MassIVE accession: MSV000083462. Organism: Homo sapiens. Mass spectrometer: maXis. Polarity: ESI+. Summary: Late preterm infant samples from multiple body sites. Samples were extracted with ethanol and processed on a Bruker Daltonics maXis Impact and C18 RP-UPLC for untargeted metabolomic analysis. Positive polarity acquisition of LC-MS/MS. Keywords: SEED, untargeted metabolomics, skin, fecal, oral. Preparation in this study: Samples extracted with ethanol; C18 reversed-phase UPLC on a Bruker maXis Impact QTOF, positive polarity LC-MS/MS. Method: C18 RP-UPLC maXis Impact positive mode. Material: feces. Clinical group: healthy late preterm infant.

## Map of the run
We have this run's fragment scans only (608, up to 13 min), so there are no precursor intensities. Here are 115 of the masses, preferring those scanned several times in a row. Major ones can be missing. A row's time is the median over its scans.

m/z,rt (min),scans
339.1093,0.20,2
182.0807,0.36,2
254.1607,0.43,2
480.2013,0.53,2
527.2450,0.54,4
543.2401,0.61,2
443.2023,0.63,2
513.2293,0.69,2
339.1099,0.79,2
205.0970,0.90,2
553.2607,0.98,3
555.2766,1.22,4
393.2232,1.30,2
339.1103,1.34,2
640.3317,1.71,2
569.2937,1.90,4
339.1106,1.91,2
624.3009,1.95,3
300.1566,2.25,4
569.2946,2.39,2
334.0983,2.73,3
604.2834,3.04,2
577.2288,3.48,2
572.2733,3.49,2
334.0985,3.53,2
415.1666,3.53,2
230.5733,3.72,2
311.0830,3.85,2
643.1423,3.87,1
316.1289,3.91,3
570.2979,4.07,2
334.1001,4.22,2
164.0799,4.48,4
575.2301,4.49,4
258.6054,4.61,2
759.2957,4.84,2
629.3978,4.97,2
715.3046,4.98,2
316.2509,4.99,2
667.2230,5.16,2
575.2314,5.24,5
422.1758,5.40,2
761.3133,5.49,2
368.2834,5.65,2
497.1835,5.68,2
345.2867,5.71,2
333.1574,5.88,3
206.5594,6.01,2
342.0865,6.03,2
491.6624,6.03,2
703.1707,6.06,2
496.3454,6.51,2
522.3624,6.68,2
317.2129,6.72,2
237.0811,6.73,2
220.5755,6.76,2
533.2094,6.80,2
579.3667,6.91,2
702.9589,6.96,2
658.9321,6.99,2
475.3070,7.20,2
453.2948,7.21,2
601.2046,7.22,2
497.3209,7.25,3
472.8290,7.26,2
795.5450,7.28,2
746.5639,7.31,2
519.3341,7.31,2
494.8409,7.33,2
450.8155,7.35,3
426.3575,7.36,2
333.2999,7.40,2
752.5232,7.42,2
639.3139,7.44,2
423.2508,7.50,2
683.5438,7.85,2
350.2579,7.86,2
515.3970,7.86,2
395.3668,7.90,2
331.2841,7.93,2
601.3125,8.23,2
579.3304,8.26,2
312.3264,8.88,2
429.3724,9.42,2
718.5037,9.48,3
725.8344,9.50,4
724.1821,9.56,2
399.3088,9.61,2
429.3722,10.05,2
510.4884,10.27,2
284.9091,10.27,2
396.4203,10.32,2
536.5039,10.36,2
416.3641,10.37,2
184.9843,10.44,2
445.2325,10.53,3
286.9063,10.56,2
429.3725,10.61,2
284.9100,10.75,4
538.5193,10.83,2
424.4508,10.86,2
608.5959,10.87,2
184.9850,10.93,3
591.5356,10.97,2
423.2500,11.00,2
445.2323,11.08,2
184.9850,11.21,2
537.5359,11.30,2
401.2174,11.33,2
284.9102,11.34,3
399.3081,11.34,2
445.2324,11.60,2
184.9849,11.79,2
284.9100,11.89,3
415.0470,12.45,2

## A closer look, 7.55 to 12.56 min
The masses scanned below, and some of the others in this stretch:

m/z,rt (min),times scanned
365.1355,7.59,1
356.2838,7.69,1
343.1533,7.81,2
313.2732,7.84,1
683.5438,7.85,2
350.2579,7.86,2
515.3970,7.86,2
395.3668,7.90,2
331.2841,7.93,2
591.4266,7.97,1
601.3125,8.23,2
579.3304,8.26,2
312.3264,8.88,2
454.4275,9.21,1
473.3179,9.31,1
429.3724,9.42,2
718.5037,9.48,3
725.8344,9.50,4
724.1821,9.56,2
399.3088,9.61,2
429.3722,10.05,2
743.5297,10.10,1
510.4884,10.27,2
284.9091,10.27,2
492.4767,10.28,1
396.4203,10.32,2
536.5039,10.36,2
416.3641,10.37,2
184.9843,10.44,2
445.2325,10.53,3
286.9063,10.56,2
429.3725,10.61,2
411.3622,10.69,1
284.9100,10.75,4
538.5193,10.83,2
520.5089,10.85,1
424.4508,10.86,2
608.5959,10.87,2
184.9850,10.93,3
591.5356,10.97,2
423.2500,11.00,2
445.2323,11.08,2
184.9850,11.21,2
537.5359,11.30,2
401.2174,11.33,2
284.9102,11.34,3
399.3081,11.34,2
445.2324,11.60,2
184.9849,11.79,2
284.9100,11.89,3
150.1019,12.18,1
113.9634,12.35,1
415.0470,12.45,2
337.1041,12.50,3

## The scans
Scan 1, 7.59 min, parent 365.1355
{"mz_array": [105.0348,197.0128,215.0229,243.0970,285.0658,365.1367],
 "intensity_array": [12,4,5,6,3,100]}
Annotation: [M+Na]+ of C20H22O5; a weak lead is Di(propylene glycol) dibenzoate, CC(COCC(C)OC(=O)c1ccccc1)OC(=O)c1ccccc1 or something close to it.
Assigned peaks:
m/z 365.1367 C20H22NaO5+ (precursor)
m/z 243.0970 C13H16NaO3+
m/z 105.0348 C7H5O+
Structure candidates for C20H22O5 [M+Na]+, most likely first:
0.15 Di(propylene glycol) dibenzoate, CC(COCC(C)OC(=O)c1ccccc1)OC(=O)c1ccccc1
0.09 [2-(benzoyloxymethyl)-2-(hydroxymethyl)butyl] benzoate, CCC(CO)(COC(=O)c1ccccc1)COC(=O)c1ccccc1
0.06 3-(3-benzoyloxypropoxy)propyl benzoate, O=C(OCCCOCCCOC(=O)c1ccccc1)c1ccccc1
0.06 1-(1-benzoyloxypropoxy)propyl benzoate, CCC(OC(=O)c1ccccc1)OC(CC)OC(=O)c1ccccc1
0.04 2-(2-benzoyloxypropoxy)propyl benzoate, CC(COC(=O)c1ccccc1)OCC(C)OC(=O)c1ccccc1
0.60 something else

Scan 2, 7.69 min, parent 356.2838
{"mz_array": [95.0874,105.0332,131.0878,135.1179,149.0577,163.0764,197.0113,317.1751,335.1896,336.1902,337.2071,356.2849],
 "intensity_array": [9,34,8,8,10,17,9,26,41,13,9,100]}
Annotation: Ion formula probably C20H38NO4+. This scan alone may not settle the call.

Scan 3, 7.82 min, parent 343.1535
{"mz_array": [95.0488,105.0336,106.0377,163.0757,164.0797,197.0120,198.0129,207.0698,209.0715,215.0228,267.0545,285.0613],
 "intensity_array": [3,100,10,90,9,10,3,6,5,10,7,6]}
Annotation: [M+H]+ of C20H22O5; best candidate, uncertain: Di(propylene glycol) dibenzoate, CC(COCC(C)OC(=O)c1ccccc1)OC(=O)c1ccccc1. Class: Benzene and substituted derivatives. This scan alone may not settle the call.
Assigned peaks:
m/z 163.0757 C10H11O2+
m/z 105.0336 C7H5O+
Structure candidates for C20H22O5 [M+H]+, most likely first:
0.57 Di(propylene glycol) dibenzoate, CC(COCC(C)OC(=O)c1ccccc1)OC(=O)c1ccccc1
0.13 2-(2-benzoyloxypropoxy)propyl benzoate, CC(COC(=O)c1ccccc1)OCC(C)OC(=O)c1ccccc1
0.10 3-(3-benzoyloxypropoxy)propyl benzoate, O=C(OCCCOCCCOC(=O)c1ccccc1)c1ccccc1
0.05 2-(1-benzoyloxypropan-2-yloxy)propyl benzoate, CC(COC(=O)c1ccccc1)OC(C)COC(=O)c1ccccc1
0.15 something else

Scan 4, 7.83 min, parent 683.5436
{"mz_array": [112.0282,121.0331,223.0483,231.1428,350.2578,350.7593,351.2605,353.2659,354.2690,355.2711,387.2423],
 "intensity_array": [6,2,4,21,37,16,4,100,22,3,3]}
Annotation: Ion formula probably C38H76NaO8+. This scan alone may not settle the call.

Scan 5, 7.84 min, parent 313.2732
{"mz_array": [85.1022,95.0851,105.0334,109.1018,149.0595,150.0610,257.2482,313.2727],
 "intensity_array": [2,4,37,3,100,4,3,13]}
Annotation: The ion is C19H37O3+. This scan alone may not settle the call.

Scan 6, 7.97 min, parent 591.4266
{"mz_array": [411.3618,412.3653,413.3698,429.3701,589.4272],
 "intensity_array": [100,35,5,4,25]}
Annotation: C35H59O7+; most likely C35H58O7 as [M+H]+. No structure assigned.
Assigned peaks:
m/z 429.3701 C29H49O2+
m/z 411.3618 C29H47O+
Structure candidates for C35H58O7 [M+H]+, most likely first:
0.47 CCC(CCC(C)C1CCC2C3C(=O)C=C4CC(OC5OC(CO)C(O)C(O)C5O)CCC4(C)C3CCC12C)C(C)C
0.53 something else

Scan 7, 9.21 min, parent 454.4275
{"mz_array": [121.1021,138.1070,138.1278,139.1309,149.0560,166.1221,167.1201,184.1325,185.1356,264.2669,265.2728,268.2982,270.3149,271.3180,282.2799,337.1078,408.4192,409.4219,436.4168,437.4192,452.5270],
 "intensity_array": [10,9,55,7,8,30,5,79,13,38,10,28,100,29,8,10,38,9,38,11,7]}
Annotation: [M+H]+ of Cer 28:1;O2, C28H55NO3 (rule-based lipid annotation).
Assigned peaks:
m/z 436.4168 C28H54NO2+ loss of H2O
m/z 408.4192 C27H54NO+ loss of CH2O2
m/z 282.2799 C18H36NO+
m/z 270.3149 C18H40N+
m/z 268.2982 C18H38N+
m/z 264.2669 C18H34N+
m/z 184.1325 C10H18NO2+
m/z 166.1221 C10H16NO+
m/z 138.1278 C9H16N+
m/z 121.1021 C9H13+

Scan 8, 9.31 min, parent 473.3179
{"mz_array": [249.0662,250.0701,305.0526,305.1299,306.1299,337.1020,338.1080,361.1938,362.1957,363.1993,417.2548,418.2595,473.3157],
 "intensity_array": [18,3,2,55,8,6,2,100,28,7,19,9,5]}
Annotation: C29H46O3P+; most likely C29H45O3P as [M+H]+. No structure assigned. Class: Benzene and substituted derivatives.
Assigned peaks:
m/z 473.3157 C29H46O3P+ (precursor)
m/z 417.2548 C25H38O3P+ loss of C4H8
m/z 361.1938 C21H30O3P+
m/z 305.1299 C17H22O3P+
m/z 249.0662 C13H14O3P+
Structure candidates for C29H45O3P [M+H]+, most likely first:
0.25 CC(C)(C)c1ccc(OP(C)(=O)Oc2ccc(C(C)(C)C)cc2C(C)(C)C)c(C(C)(C)C)c1
0.14 bis(2,4-ditert-butylphenyl) methyl phosphite, COP(Oc1ccc(C(C)(C)C)cc1C(C)(C)C)Oc1ccc(C(C)(C)C)cc1C(C)(C)C
0.11 Cc1cc(C(C)(C)C)c(OP(O)Oc2ccc(C(C)(C)C)cc2C(C)(C)C)c(C(C)(C)C)c1
0.50 something else

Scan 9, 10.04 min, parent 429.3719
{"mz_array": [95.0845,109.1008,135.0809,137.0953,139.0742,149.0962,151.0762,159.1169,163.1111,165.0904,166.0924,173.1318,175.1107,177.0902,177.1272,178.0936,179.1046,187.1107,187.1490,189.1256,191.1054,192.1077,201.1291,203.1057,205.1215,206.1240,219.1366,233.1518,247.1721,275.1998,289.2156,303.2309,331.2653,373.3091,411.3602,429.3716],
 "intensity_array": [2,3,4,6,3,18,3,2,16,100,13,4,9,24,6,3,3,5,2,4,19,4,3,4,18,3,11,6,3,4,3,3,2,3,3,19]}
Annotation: The ion is C29H49O2+. Class: Prenol lipids.
Assigned peaks:
m/z 429.3716 C29H49O2+ (precursor)
m/z 233.1518 C15H21O2+
m/z 219.1366 C14H19O2+
m/z 205.1215 C13H17O2+
m/z 191.1054 C12H15O2+
m/z 189.1256 C13H17O+
m/z 187.1107 C13H15O+
m/z 177.1272 C12H17O+
m/z 177.0902 C11H13O2+
m/z 175.1107 C12H15O+
m/z 173.1318 C13H17+
m/z 165.0904 C10H13O2+
m/z 163.1111 C11H15O+
m/z 149.0962 C10H13O+
m/z 137.0953 C9H13O+
Structure candidates, most likely first:
0.12 Cc1c(C)c2c(c(C)c1O)C=CC(C)(CCCC(C)CCCC(C)CCCC(C)C)O2 as [M+H]+
0.09 Tocopherylquinone, CC1=C(C)C(=O)C(CCC(C)(O)CCCC(C)CCCC(C)CCCC(C)C)=C(C)C1=O as [M+H-H2O]+
0.04 Cc1c(C)c2c(c(C)c1O)CCC(C)(CCCC(C)CCCC(C)CCCC(C)(C)O)O2 as [M+H-H2O]+
0.03 13-hydroxy-alpha-tocopherol, Cc1c(C)c2c(c(C)c1O)CCC(C)(CCCC(C)CCCC(C)CCCC(C)CO)O2 as [M+H-H2O]+
0.72 something else

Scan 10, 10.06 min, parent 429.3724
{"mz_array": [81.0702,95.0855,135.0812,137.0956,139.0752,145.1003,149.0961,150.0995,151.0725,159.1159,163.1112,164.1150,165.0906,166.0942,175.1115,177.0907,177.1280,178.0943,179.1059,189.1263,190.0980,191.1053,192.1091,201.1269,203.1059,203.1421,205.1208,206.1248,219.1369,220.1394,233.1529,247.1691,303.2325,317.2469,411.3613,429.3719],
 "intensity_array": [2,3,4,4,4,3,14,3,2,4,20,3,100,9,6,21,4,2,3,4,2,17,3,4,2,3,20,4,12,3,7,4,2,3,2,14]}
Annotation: The ion is C29H49O2+. Class: Prenol lipids.
Assigned peaks:
m/z 429.3719 C29H49O2+ (precursor)
m/z 233.1529 C15H21O2+
m/z 219.1369 C14H19O2+
m/z 205.1208 C13H17O2+
m/z 191.1053 C12H15O2+
m/z 177.1280 C12H17O+
m/z 177.0907 C11H13O2+
m/z 175.1115 C12H15O+
m/z 165.0906 C10H13O2+
m/z 163.1112 C11H15O+
m/z 149.0961 C10H13O+
Structure candidates, most likely first:
0.12 Cc1c(C)c2c(c(C)c1O)C=CC(C)(CCCC(C)CCCC(C)CCCC(C)C)O2 as [M+H]+
0.09 Tocopherylquinone, CC1=C(C)C(=O)C(CCC(C)(O)CCCC(C)CCCC(C)CCCC(C)C)=C(C)C1=O as [M+H-H2O]+
0.04 Cc1c(C)c2c(c(C)c1O)CCC(C)(CCCC(C)CCCC(C)CCCC(C)(C)O)O2 as [M+H-H2O]+
0.03 13-hydroxy-alpha-tocopherol, Cc1c(C)c2c(c(C)c1O)CCC(C)(CCCC(C)CCCC(C)CCCC(C)CO)O2 as [M+H-H2O]+
0.72 something else

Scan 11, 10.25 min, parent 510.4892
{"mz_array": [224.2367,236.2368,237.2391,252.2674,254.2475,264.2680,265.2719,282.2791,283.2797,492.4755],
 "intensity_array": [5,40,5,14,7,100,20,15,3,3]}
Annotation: Fragments are those of a ceramide. Mass fits Cer 32:1;O2, C32H63NO3, as [M+H]+. Sum composition; the individual chains are not resolved.
Assigned peaks:
m/z 282.2791 C18H36NO+
m/z 264.2680 C18H34N+
m/z 254.2475 C16H32NO+
m/z 252.2674 C17H34N+
m/z 236.2368 C16H30N+
m/z 224.2367 C15H30N+

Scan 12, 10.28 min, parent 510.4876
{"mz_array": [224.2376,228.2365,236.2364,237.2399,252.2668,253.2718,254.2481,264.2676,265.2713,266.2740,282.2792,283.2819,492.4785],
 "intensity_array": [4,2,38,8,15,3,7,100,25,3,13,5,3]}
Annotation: Lipid: Cer 32:1;O2 (C32H63NO3, [M+H]+).
Assigned peaks:
m/z 282.2792 C18H36NO+
m/z 264.2676 C18H34N+
m/z 254.2481 C16H32NO+
m/z 252.2668 C17H34N+
m/z 236.2364 C16H30N+
m/z 224.2376 C15H30N+

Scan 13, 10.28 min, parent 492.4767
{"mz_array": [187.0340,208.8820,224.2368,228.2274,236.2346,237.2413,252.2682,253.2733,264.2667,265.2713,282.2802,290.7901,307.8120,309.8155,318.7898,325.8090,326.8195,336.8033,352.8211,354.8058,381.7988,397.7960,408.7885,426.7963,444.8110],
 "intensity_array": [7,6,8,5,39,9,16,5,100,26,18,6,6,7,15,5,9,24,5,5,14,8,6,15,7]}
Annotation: Elutes with scan 11, and together they fit one molecule, C32H63NO3, as [M+H]+ there and [M+H-H2O]+ here. Level 3: Cer 32:1;O2 | C32H63NO3 | [M+H-H2O]+.
Assigned peaks:
m/z 282.2802 C18H36NO+
m/z 264.2667 C18H34N+
m/z 252.2682 C17H34N+
m/z 236.2346 C16H30N+
m/z 224.2368 C15H30N+

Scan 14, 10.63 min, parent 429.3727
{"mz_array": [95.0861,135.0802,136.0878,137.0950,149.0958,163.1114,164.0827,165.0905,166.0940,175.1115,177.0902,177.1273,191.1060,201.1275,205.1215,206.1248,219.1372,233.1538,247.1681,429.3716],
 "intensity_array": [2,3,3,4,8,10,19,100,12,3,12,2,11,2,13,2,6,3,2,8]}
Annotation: C29H49O2+; most likely C29H48O2 as [M+H]+. No structure assigned. Class: Prenol lipids.
Assigned peaks:
m/z 429.3716 C29H49O2+ (precursor)
m/z 219.1372 C14H19O2+
m/z 205.1215 C13H17O2+
m/z 191.1060 C12H15O2+
m/z 177.0902 C11H13O2+
m/z 165.0905 C10H13O2+
m/z 163.1114 C11H15O+
m/z 149.0958 C10H13O+

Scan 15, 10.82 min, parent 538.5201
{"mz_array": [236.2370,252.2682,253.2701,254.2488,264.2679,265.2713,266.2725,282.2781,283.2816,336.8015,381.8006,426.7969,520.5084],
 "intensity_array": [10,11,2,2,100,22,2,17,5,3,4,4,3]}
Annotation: ceramide; Cer 18:1;O2/16:0; C34H67NO3; [M+H]+. Double-bond positions are not determined.
Assigned peaks:
m/z 282.2781 C18H36NO+
m/z 264.2679 C18H34N+
m/z 252.2682 C17H34N+
m/z 236.2370 C16H30N+

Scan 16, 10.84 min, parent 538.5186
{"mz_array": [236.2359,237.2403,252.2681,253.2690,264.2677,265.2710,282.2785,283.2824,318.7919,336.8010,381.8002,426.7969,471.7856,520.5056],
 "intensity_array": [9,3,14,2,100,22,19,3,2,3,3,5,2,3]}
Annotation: Fragments are those of a ceramide. Mass fits Cer 18:1;O2/16:0, C34H67NO3, as [M+H]+. Double-bond positions are not determined.
Assigned peaks:
m/z 282.2785 C18H36NO+
m/z 264.2677 C18H34N+
m/z 252.2681 C17H34N+
m/z 236.2359 C16H30N+

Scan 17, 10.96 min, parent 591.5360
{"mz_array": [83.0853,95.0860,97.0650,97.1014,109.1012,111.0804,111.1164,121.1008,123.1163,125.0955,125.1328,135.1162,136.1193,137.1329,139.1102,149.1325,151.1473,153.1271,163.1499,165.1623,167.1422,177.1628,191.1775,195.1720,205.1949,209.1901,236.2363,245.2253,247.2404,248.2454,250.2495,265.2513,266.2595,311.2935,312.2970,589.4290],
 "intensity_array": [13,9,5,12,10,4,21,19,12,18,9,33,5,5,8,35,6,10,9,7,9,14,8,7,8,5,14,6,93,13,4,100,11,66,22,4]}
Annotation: The ion is C38H71O4+.
Assigned peaks:
m/z 311.2935 C20H39O2+
m/z 265.2513 C18H33O+
m/z 247.2404 C18H31+
m/z 245.2253 C18H29+
m/z 209.1901 C14H25O+
m/z 205.1949 C15H25+
m/z 195.1720 C13H23O+
m/z 191.1775 C14H23+
m/z 177.1628 C13H21+
m/z 167.1422 C11H19O+
m/z 165.1623 C12H21+
m/z 153.1271 C10H17O+
m/z 151.1473 C11H19+
m/z 149.1325 C11H17+
m/z 139.1102 C9H15O+
m/z 137.1329 C10H17+
m/z 135.1162 C10H15+
m/z 125.1328 C9H17+
m/z 125.0955 C8H13O+
m/z 123.1163 C9H15+
m/z 121.1008 C9H13+
m/z 111.1164 C8H15+
m/z 111.0804 C7H11O+
m/z 109.1012 C8H13+
m/z 97.1014 C7H13+
m/z 97.0650 C6H9O+
m/z 95.0860 C7H11+
m/z 83.0853 C6H11+

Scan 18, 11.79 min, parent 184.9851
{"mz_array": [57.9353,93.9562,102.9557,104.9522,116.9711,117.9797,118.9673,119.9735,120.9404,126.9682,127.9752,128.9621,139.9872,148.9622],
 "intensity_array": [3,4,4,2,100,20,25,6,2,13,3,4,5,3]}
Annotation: Likely inorganic or metal-containing ion.

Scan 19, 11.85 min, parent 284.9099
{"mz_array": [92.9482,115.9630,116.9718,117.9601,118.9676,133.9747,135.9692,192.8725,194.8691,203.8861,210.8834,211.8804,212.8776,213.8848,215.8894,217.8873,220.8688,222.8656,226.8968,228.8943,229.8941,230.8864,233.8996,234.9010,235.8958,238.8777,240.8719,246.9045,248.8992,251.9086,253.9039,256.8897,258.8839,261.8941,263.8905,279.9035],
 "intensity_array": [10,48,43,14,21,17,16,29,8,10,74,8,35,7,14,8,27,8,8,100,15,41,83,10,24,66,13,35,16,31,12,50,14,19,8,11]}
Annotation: Likely inorganic or metal-containing ion.

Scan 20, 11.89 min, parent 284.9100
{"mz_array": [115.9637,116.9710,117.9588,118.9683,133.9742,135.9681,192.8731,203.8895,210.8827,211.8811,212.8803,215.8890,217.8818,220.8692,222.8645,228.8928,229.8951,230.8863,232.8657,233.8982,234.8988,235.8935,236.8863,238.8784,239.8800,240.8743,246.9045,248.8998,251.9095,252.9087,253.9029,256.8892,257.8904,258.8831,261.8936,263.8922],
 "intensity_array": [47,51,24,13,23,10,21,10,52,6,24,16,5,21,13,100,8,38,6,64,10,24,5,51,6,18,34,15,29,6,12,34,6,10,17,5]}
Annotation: Likely inorganic or metal-containing ion.

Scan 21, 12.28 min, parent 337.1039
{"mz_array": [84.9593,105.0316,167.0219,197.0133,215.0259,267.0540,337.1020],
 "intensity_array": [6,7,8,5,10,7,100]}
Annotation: Ion formula probably C18H18NaO5+. This scan alone may not settle the call.

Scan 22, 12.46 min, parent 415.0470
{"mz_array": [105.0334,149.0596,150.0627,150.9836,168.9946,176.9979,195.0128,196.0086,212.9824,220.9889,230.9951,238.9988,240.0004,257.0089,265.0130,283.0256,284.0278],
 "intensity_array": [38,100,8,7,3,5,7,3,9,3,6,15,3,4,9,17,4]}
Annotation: No formula scored well. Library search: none.

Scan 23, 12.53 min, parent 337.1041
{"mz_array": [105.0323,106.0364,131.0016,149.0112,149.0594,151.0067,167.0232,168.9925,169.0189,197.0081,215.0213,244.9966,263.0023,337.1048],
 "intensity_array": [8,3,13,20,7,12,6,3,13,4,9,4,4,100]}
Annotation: Ion formula probably C18H18NaO5+. This scan alone may not settle the call.

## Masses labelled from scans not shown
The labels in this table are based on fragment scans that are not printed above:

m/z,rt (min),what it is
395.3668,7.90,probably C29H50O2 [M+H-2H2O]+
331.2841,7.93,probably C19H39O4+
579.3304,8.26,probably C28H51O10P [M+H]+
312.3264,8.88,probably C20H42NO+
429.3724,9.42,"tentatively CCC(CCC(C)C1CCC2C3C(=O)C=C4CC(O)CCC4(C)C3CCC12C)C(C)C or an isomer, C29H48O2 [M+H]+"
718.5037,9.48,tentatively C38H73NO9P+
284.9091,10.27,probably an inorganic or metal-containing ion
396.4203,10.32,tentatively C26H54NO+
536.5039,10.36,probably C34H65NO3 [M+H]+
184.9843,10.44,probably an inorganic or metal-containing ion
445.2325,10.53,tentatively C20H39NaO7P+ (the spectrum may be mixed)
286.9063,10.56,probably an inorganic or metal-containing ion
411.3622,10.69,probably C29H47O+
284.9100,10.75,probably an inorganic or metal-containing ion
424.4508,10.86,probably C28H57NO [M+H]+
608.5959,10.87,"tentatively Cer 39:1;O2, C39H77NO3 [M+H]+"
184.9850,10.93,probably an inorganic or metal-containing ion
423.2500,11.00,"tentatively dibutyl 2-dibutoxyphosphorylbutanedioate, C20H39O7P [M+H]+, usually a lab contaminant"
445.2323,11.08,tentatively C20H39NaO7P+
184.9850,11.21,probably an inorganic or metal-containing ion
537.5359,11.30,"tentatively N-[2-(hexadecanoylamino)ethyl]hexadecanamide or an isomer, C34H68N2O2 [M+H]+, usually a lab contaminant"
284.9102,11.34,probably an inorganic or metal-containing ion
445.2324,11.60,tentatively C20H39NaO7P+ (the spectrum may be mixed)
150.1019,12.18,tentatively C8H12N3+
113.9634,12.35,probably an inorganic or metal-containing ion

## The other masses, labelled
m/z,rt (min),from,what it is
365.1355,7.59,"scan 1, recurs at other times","tentatively Di(propylene glycol) dibenzoate or an isomer, C20H22O5 [M+Na]+, usually a lab contaminant (perhaps background, or a peak's tail)"
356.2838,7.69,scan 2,tentatively C20H38NO4+
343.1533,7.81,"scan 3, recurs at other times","tentatively Di(propylene glycol) dibenzoate, C20H22O5 [M+H]+, usually a lab contaminant (perhaps background, or a peak's tail)"
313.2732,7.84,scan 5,probably C19H37O3+
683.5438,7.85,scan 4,tentatively C38H76NaO8+
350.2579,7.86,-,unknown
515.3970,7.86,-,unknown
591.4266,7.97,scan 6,probably C35H58O7 [M+H]+
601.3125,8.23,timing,probably [M+Na]+ of the molecule that gives 579.3304 (C28H51O10P)
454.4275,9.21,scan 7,"Cer 28:1;O2, C28H55NO3 [M+H]+"
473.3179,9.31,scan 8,probably C29H45O3P [M+H]+
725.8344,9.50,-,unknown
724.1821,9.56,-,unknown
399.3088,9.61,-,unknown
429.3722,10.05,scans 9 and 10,C29H49O2+
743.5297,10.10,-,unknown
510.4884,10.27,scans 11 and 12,"Cer 32:1;O2, C32H63NO3 [M+H]+"
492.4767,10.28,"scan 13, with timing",probably [M+H-H2O]+ of the molecule that gives 510.4884 (Cer 32:1;O2)
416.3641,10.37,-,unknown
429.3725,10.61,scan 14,probably C29H48O2 [M+H]+
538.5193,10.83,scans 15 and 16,"Cer 18:1;O2/16:0, C34H67NO3 [M+H]+"
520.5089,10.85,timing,probably [M+H-H2O]+ of the molecule that gives 538.5193 (Cer 18:1;O2/16:0)
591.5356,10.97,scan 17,C38H71O4+
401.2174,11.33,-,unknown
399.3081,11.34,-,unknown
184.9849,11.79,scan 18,probably an inorganic or metal-containing ion
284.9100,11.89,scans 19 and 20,probably an inorganic or metal-containing ion
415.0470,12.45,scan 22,unknown
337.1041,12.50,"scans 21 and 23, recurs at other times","tentatively C18H18NaO5+ (perhaps background, or a peak's tail)"

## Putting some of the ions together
- At 8.26 min, 2 masses probably come from one molecule, C28H51O10P: 579.3304 [M+H]+ and 601.3125 [M+Na]+.
- At 10.27 min, 2 masses probably come from one molecule, Cer 32:1;O2 (C32H63NO3): 510.4884 [M+H]+ and 492.4767 [M+H-H2O]+.
- At 10.83 min, 2 masses probably come from one molecule, Cer 18:1;O2/16:0 (C34H67NO3): 538.5193 [M+H]+ and 520.5089 [M+H-H2O]+.